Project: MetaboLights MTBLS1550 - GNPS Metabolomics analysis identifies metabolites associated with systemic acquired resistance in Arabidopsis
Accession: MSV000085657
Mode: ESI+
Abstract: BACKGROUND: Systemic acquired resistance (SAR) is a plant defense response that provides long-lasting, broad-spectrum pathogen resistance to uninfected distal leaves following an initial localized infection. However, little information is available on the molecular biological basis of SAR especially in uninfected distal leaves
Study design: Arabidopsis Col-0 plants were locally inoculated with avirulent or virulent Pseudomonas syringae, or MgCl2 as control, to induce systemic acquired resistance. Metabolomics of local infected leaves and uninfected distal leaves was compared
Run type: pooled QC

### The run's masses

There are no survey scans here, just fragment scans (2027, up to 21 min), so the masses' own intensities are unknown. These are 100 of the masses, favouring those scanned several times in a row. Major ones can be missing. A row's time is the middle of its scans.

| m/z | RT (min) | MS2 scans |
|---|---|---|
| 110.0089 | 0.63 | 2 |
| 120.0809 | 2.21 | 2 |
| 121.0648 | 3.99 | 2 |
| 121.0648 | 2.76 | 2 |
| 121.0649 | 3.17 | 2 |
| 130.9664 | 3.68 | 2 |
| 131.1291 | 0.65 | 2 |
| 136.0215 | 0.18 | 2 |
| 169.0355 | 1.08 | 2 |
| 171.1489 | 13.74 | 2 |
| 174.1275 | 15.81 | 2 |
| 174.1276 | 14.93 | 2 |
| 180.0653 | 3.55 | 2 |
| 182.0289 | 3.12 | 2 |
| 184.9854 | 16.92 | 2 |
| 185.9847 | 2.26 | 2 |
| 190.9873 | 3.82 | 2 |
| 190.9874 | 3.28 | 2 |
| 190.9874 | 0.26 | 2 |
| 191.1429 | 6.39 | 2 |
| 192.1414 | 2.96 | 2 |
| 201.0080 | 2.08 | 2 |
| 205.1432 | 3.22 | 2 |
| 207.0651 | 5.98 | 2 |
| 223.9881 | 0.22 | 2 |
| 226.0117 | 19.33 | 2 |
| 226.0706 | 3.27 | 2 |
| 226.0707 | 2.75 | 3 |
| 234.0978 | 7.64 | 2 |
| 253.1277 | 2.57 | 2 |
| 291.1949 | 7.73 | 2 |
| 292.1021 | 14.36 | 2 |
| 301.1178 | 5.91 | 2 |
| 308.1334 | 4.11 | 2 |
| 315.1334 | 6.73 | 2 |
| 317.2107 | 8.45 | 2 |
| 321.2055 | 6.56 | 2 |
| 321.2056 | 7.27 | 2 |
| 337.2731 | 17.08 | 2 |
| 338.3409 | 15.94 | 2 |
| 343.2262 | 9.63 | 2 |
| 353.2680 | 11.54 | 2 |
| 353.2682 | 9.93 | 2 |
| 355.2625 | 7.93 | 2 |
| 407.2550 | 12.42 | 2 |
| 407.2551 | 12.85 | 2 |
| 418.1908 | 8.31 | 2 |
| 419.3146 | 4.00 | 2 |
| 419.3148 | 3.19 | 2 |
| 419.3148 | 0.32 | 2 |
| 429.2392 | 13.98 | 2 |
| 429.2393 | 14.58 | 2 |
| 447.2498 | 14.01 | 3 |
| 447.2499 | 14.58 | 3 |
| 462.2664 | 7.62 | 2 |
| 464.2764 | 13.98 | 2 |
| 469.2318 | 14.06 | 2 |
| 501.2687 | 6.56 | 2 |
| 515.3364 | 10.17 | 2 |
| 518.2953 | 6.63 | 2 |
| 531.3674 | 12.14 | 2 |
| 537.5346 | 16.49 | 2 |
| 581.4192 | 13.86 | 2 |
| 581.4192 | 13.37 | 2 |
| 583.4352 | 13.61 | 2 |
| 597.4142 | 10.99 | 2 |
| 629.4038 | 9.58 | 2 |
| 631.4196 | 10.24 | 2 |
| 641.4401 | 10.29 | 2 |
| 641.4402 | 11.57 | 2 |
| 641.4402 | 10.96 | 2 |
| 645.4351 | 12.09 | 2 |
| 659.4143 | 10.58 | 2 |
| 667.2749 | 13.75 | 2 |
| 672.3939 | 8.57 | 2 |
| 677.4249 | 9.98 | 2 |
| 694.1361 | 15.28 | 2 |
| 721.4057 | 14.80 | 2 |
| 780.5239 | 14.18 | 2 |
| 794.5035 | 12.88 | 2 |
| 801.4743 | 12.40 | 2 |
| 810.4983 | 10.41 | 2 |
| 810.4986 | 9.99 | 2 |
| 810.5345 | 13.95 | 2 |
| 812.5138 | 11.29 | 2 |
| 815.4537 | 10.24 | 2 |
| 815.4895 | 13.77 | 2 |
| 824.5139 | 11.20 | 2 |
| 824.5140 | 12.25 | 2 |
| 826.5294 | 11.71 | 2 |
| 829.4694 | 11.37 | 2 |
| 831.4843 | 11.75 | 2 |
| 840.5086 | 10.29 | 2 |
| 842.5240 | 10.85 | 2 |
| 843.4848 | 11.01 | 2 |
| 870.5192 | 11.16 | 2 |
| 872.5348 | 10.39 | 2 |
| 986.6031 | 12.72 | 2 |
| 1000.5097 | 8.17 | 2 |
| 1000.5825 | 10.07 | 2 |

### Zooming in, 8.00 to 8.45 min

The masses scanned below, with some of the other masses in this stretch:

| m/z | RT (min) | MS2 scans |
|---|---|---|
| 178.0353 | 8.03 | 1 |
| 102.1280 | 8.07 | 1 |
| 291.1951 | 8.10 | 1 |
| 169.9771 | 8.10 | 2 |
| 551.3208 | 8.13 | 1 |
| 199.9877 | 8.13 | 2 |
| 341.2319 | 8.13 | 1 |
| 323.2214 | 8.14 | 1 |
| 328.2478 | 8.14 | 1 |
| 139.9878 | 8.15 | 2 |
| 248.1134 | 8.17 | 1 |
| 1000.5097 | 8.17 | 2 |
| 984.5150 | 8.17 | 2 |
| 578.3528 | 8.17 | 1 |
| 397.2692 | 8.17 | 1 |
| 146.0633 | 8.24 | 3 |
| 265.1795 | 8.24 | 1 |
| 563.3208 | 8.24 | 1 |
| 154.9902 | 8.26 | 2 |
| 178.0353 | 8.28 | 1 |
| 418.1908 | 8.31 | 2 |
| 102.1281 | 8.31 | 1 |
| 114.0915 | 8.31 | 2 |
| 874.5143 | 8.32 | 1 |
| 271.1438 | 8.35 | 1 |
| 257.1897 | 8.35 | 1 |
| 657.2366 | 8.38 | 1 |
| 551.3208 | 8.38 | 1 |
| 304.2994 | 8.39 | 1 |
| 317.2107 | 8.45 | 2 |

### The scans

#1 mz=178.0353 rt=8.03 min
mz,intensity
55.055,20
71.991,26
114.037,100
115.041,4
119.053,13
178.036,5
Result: C6H11NOS2, seen as [M+H]+. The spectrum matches sulforaphane, C[S+]([O-])CCCCN=C=S (MSI level 2). (Organosulfur compounds / Sulfoxides).
Peaks: 178.036 C6H12NOS2+ precursor; 119.053 C5H11OS+ (piece *CCCC[S+](C)[O-]); 114.037 C5H8NS+ (piece *CCCCN=C=S); 71.991 C2H2NS+; 55.055 C4H7+

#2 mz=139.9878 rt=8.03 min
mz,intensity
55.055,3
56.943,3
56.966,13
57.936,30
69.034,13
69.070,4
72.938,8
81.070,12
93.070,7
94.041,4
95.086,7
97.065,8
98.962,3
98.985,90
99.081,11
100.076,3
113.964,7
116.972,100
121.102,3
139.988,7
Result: No formula scored well. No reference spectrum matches.

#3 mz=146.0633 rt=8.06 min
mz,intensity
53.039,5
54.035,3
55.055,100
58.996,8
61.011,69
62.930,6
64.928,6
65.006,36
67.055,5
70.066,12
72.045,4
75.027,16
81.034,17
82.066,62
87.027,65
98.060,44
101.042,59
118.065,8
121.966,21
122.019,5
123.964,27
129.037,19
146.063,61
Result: [M+H]+ of C6H11NOS; best candidate, uncertain: 5-methylsulfinylpentyl nitrile, C[S+]([O-])CCCCC#N.
Possible structures for C6H11NOS [M+H]+ (probability): 5-methylsulfinylpentyl nitrile, C[S+]([O-])CCCCC#N 54%; none of these 46%
Peaks: 146.063 C6H12NOS+ precursor; 129.037 C6H9OS+ loss of NH3; 101.042 C5H9S+ loss of CH3NO; 98.060 C5H8NO+ loss of CH4S; 87.027 C4H7S+ loss of C2H5NO; 82.066 C5H8N+ loss of CH4OS; 81.034 C5H5O+; 75.027 C3H7S+ loss of C3H5NO; 70.066 C4H8N+ loss of C2H4OS; 67.055 C5H7+ loss of CH5NOS; 65.006 CH5OS+ loss of C5H7N; 61.011 C2H5S+ loss of C4H7NO; 58.996 C2H3S+ loss of C4H9NO; 55.055 C4H7+ loss of C2H5NOS; 53.039 C4H5+ loss of C2H7NOS

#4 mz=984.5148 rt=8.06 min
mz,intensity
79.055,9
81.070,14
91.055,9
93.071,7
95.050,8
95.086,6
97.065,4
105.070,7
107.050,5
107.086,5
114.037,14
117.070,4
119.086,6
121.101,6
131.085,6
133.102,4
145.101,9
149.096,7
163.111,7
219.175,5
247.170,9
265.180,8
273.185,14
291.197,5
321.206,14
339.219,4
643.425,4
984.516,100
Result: Low-mass fragments fit 149.096 C10H13O+, 145.101 C11H13+, 133.102 C10H13+, 121.101 C9H13+, 119.086 C9H11+, 117.070 C9H9+, 107.086 C8H11+, 107.050 C7H7O+, 105.070 C8H9+, 97.065 C6H9O+, 95.086 C7H11+, 95.050 C6H7O+, 93.071 C7H9+, 91.055 C7H7+, 81.070 C6H9+, 79.055 C6H7+. No formula scored well. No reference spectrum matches.

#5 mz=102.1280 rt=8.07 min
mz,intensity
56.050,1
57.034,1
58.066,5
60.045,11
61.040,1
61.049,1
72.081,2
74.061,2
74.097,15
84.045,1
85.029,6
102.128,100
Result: [M+H]+ of C6H15N, probably Triethylamine, CCN(CC)CC. Likely class: Organonitrogen compounds.
Possible structures for C6H15N [M+H]+ (probability): Triethylamine, CCN(CC)CC 80%; none of these 20%
Peaks: 102.128 C6H16N+ precursor; 74.097 C4H12N+ loss of C2H4; 72.081 C4H10N+ loss of C2H6; 58.066 C3H8N+ loss of C3H8

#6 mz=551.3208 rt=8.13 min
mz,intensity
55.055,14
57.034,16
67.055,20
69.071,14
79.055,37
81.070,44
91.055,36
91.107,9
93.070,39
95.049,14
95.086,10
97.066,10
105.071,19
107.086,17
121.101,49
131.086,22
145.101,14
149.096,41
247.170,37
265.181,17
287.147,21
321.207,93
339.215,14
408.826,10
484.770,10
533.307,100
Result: Composition C30H47O9+; not identified further.
Peaks: 321.207 C19H29O4+; 265.181 C16H25O3+; 247.170 C16H23O2+; 149.096 C10H13O+; 145.101 C11H13+; 131.086 C10H11+; 121.101 C9H13+; 107.086 C8H11+; 105.071 C8H9+; 97.066 C6H9O+; 95.086 C7H11+; 95.049 C6H7O+; 93.070 C7H9+; 91.055 C7H7+; 81.070 C6H9+; 79.055 C6H7+; 69.071 C5H9+; 67.055 C5H7+; 57.034 C3H5O+; 55.055 C4H7+

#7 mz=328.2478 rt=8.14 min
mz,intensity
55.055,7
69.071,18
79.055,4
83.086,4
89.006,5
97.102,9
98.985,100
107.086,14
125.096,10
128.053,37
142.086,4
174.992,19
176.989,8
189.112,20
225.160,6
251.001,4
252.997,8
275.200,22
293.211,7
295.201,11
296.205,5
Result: Ion formula probably C18H34NO4+. A better scan would help confirm this. Some main peaks are unassigned, so the spectrum may be mixed.

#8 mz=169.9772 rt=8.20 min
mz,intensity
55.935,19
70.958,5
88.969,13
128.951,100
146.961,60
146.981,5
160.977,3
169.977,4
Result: Likely inorganic or metal-containing ion.

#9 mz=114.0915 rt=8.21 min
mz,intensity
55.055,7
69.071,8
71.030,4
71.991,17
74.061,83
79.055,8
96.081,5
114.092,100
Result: Composition C6H12NO+; not identified further.
Peaks: 114.092 C6H12NO+ precursor; 96.081 C6H10N+ loss of H2O; 79.055 C6H7+ loss of H2O + NH3; 74.061 C3H8NO+ loss of C3H4; 69.071 C5H9+ loss of CH3NO; 55.055 C4H7+ loss of C2H5NO

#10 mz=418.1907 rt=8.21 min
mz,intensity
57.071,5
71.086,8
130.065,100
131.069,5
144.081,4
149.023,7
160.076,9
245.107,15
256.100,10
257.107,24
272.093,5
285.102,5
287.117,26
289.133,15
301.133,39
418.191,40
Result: Low-mass fragments fit 130.065 C9H8N+, 71.086 C5H11+. No formula scored well. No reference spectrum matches.

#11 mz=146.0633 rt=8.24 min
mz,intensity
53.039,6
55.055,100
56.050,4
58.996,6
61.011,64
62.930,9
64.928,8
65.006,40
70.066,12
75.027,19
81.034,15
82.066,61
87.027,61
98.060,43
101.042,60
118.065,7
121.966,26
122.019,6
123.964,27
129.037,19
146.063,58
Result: [M+H]+ of C6H11NOS; best candidate, uncertain: 5-methylsulfinylpentyl nitrile, C[S+]([O-])CCCCC#N.
Possible structures for C6H11NOS [M+H]+ (probability): 5-methylsulfinylpentyl nitrile, C[S+]([O-])CCCCC#N 54%; none of these 46%
Peaks: 146.063 C6H12NOS+ precursor; 129.037 C6H9OS+ loss of NH3; 101.042 C5H9S+ loss of CH3NO; 98.060 C5H8NO+ loss of CH4S; 87.027 C4H7S+ loss of C2H5NO; 82.066 C5H8N+ loss of CH4OS; 81.034 C5H5O+; 75.027 C3H7S+ loss of C3H5NO; 70.066 C4H8N+ loss of C2H4OS; 65.006 CH5OS+ loss of C5H7N; 61.011 C2H5S+ loss of C4H7NO; 58.996 C2H3S+ loss of C4H9NO; 55.055 C4H7+ loss of C2H5NOS; 53.039 C4H5+ loss of C2H7NOS

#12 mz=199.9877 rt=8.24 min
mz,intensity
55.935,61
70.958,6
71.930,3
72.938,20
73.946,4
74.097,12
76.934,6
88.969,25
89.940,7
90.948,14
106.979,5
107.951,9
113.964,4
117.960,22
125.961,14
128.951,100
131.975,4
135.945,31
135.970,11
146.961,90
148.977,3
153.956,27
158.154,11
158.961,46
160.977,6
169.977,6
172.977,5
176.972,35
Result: Likely inorganic or metal-containing ion.

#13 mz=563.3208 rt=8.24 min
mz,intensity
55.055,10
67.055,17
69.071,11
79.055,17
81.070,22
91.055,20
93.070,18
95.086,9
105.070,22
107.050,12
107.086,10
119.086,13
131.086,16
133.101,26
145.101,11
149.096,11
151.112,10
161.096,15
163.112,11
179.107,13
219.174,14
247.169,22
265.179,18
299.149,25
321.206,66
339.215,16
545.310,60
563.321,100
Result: Ion formula probably C31H47O9+.
Peaks: 563.321 C31H47O9+ precursor; 321.206 C19H29O4+; 299.149 C15H23O6+; 247.169 C16H23O2+; 219.174 C15H23O+; 179.107 C11H15O2+; 163.112 C11H15O+; 161.096 C11H13O+; 151.112 C10H15O+; 149.096 C10H13O+; 145.101 C11H13+; 133.101 C10H13+; 131.086 C10H11+; 119.086 C9H11+; 107.086 C8H11+; 107.050 C7H7O+; 105.070 C8H9+; 95.086 C7H11+; 93.070 C7H9+; 91.055 C7H7+; 81.070 C6H9+; 79.055 C6H7+; 69.071 C5H9+; 67.055 C5H7+; 55.055 C4H7+

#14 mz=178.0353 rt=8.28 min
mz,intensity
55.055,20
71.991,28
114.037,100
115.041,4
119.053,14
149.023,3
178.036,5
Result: [M+H]+ of sulforaphane (C6H11NOS2); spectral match. C[S+]([O-])CCCCN=C=S. Compound class: Organosulfur compounds > Sulfoxides.
Peaks: 178.036 C6H12NOS2+ precursor; 119.053 C5H11OS+ (piece *CCCC[S+](C)[O-]); 114.037 C5H8NS+ (piece *CCCCN=C=S); 71.991 C2H2NS+; 55.055 C4H7+

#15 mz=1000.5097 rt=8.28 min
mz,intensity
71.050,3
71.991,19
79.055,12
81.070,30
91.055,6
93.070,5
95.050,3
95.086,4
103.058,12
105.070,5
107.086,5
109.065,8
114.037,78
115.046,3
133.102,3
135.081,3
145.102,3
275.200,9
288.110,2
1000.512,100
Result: Low-mass fragments fit 109.065 C7H9O+, 107.086 C8H11+, 105.070 C8H9+, 93.070 C7H9+, 91.055 C7H7+, 81.070 C6H9+, 79.055 C6H7+. No formula scored well. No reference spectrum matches.

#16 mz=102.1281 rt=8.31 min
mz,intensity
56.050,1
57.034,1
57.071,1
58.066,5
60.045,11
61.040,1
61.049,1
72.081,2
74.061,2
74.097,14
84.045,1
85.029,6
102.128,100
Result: [M+H]+ of C6H15N, probably Triethylamine, CCN(CC)CC.
Possible structures for C6H15N [M+H]+ (probability): Triethylamine, CCN(CC)CC 80%; none of these 20%
Peaks: 102.128 C6H16N+ precursor; 74.097 C4H12N+ loss of C2H4; 72.081 C4H10N+ loss of C2H6; 58.066 C3H8N+ loss of C3H8

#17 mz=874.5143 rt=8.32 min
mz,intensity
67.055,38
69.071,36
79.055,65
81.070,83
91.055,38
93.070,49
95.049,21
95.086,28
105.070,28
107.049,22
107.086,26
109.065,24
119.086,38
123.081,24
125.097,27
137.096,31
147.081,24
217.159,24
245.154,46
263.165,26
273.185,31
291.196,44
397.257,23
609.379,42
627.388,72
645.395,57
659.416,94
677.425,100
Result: Ion formula probably C44H76NO16+.
Peaks: 677.425 C38H61O10+; 291.196 C18H27O3+; 273.185 C18H25O2+; 263.165 C16H23O3+; 245.154 C16H21O2+; 217.159 C15H21O+; 147.081 C10H11O+; 137.096 C9H13O+; 125.097 C8H13O+; 123.081 C8H11O+; 119.086 C9H11+; 109.065 C7H9O+; 107.086 C8H11+; 107.049 C7H7O+; 105.070 C8H9+; 95.086 C7H11+; 95.049 C6H7O+; 93.070 C7H9+; 91.055 C7H7+; 81.070 C6H9+; 79.055 C6H7+; 69.071 C5H9+; 67.055 C5H7+

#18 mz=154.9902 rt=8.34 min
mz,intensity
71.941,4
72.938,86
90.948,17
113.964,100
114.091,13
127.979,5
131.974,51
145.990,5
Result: Likely inorganic or metal-containing ion.

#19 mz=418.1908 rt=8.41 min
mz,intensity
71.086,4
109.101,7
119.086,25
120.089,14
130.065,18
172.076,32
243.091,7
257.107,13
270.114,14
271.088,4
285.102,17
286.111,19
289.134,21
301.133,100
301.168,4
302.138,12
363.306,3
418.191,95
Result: Low-mass fragments fit 130.065 C9H8N+, 119.086 C9H11+, 109.101 C8H13+. No formula scored well. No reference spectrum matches.

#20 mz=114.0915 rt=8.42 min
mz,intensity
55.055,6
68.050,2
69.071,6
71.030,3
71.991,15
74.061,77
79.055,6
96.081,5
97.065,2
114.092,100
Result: Composition C6H12NO+; not identified further.
Peaks: 114.092 C6H12NO+ precursor; 96.081 C6H10N+ loss of H2O; 79.055 C6H7+ loss of H2O + NH3; 74.061 C3H8NO+ loss of C3H4; 69.071 C5H9+ loss of CH3NO; 55.055 C4H7+ loss of C2H5NO

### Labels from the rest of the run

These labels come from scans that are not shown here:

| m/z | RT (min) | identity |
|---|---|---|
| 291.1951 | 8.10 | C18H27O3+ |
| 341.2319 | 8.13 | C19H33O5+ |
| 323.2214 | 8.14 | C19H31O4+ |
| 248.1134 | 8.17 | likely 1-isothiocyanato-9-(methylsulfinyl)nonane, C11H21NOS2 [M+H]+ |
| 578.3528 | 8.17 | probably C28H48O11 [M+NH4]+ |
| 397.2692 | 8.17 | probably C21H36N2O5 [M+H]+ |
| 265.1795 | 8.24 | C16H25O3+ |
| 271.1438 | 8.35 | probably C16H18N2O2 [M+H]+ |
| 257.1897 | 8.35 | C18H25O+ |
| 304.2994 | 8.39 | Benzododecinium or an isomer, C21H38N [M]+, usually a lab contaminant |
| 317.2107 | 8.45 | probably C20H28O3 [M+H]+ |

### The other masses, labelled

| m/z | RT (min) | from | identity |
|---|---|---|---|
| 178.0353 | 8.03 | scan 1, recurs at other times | putatively sulforaphane, C6H11NOS2 [M+H]+ (perhaps background, or a peak's tail) |
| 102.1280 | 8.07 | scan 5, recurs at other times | likely Triethylamine, C6H15N [M+H]+, usually a lab contaminant (perhaps background, or a peak's tail) |
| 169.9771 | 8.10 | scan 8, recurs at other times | probably an inorganic or metal-containing ion (perhaps background, or a peak's tail) |
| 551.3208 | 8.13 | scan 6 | C30H47O9+ |
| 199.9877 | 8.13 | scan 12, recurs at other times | probably an inorganic or metal-containing ion (perhaps background, or a peak's tail) |
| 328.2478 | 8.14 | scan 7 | tentatively C18H34NO4+ (the spectrum may be mixed) |
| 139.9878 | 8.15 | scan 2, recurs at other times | unlabelled (perhaps background, or a peak's tail) |
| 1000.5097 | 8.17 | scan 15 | unlabelled |
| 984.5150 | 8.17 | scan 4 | unlabelled |
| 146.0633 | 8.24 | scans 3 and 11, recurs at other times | tentatively 5-methylsulfinylpentyl nitrile, C6H11NOS [M+H]+ (perhaps background, or a peak's tail) |
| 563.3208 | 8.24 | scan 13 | tentatively C31H47O9+ |
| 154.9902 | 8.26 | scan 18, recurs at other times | probably an inorganic or metal-containing ion (perhaps background, or a peak's tail) |
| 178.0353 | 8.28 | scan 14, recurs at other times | putatively sulforaphane, C6H11NOS2 [M+H]+ (perhaps background, or a peak's tail) |
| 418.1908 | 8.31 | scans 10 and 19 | unlabelled |
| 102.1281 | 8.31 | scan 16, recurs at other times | likely Triethylamine, C6H15N [M+H]+, usually a lab contaminant (perhaps background, or a peak's tail) |
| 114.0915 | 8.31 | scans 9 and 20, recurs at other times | C6H12NO+ (perhaps background, or a peak's tail) |
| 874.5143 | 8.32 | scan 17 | tentatively C44H76NO16+ |
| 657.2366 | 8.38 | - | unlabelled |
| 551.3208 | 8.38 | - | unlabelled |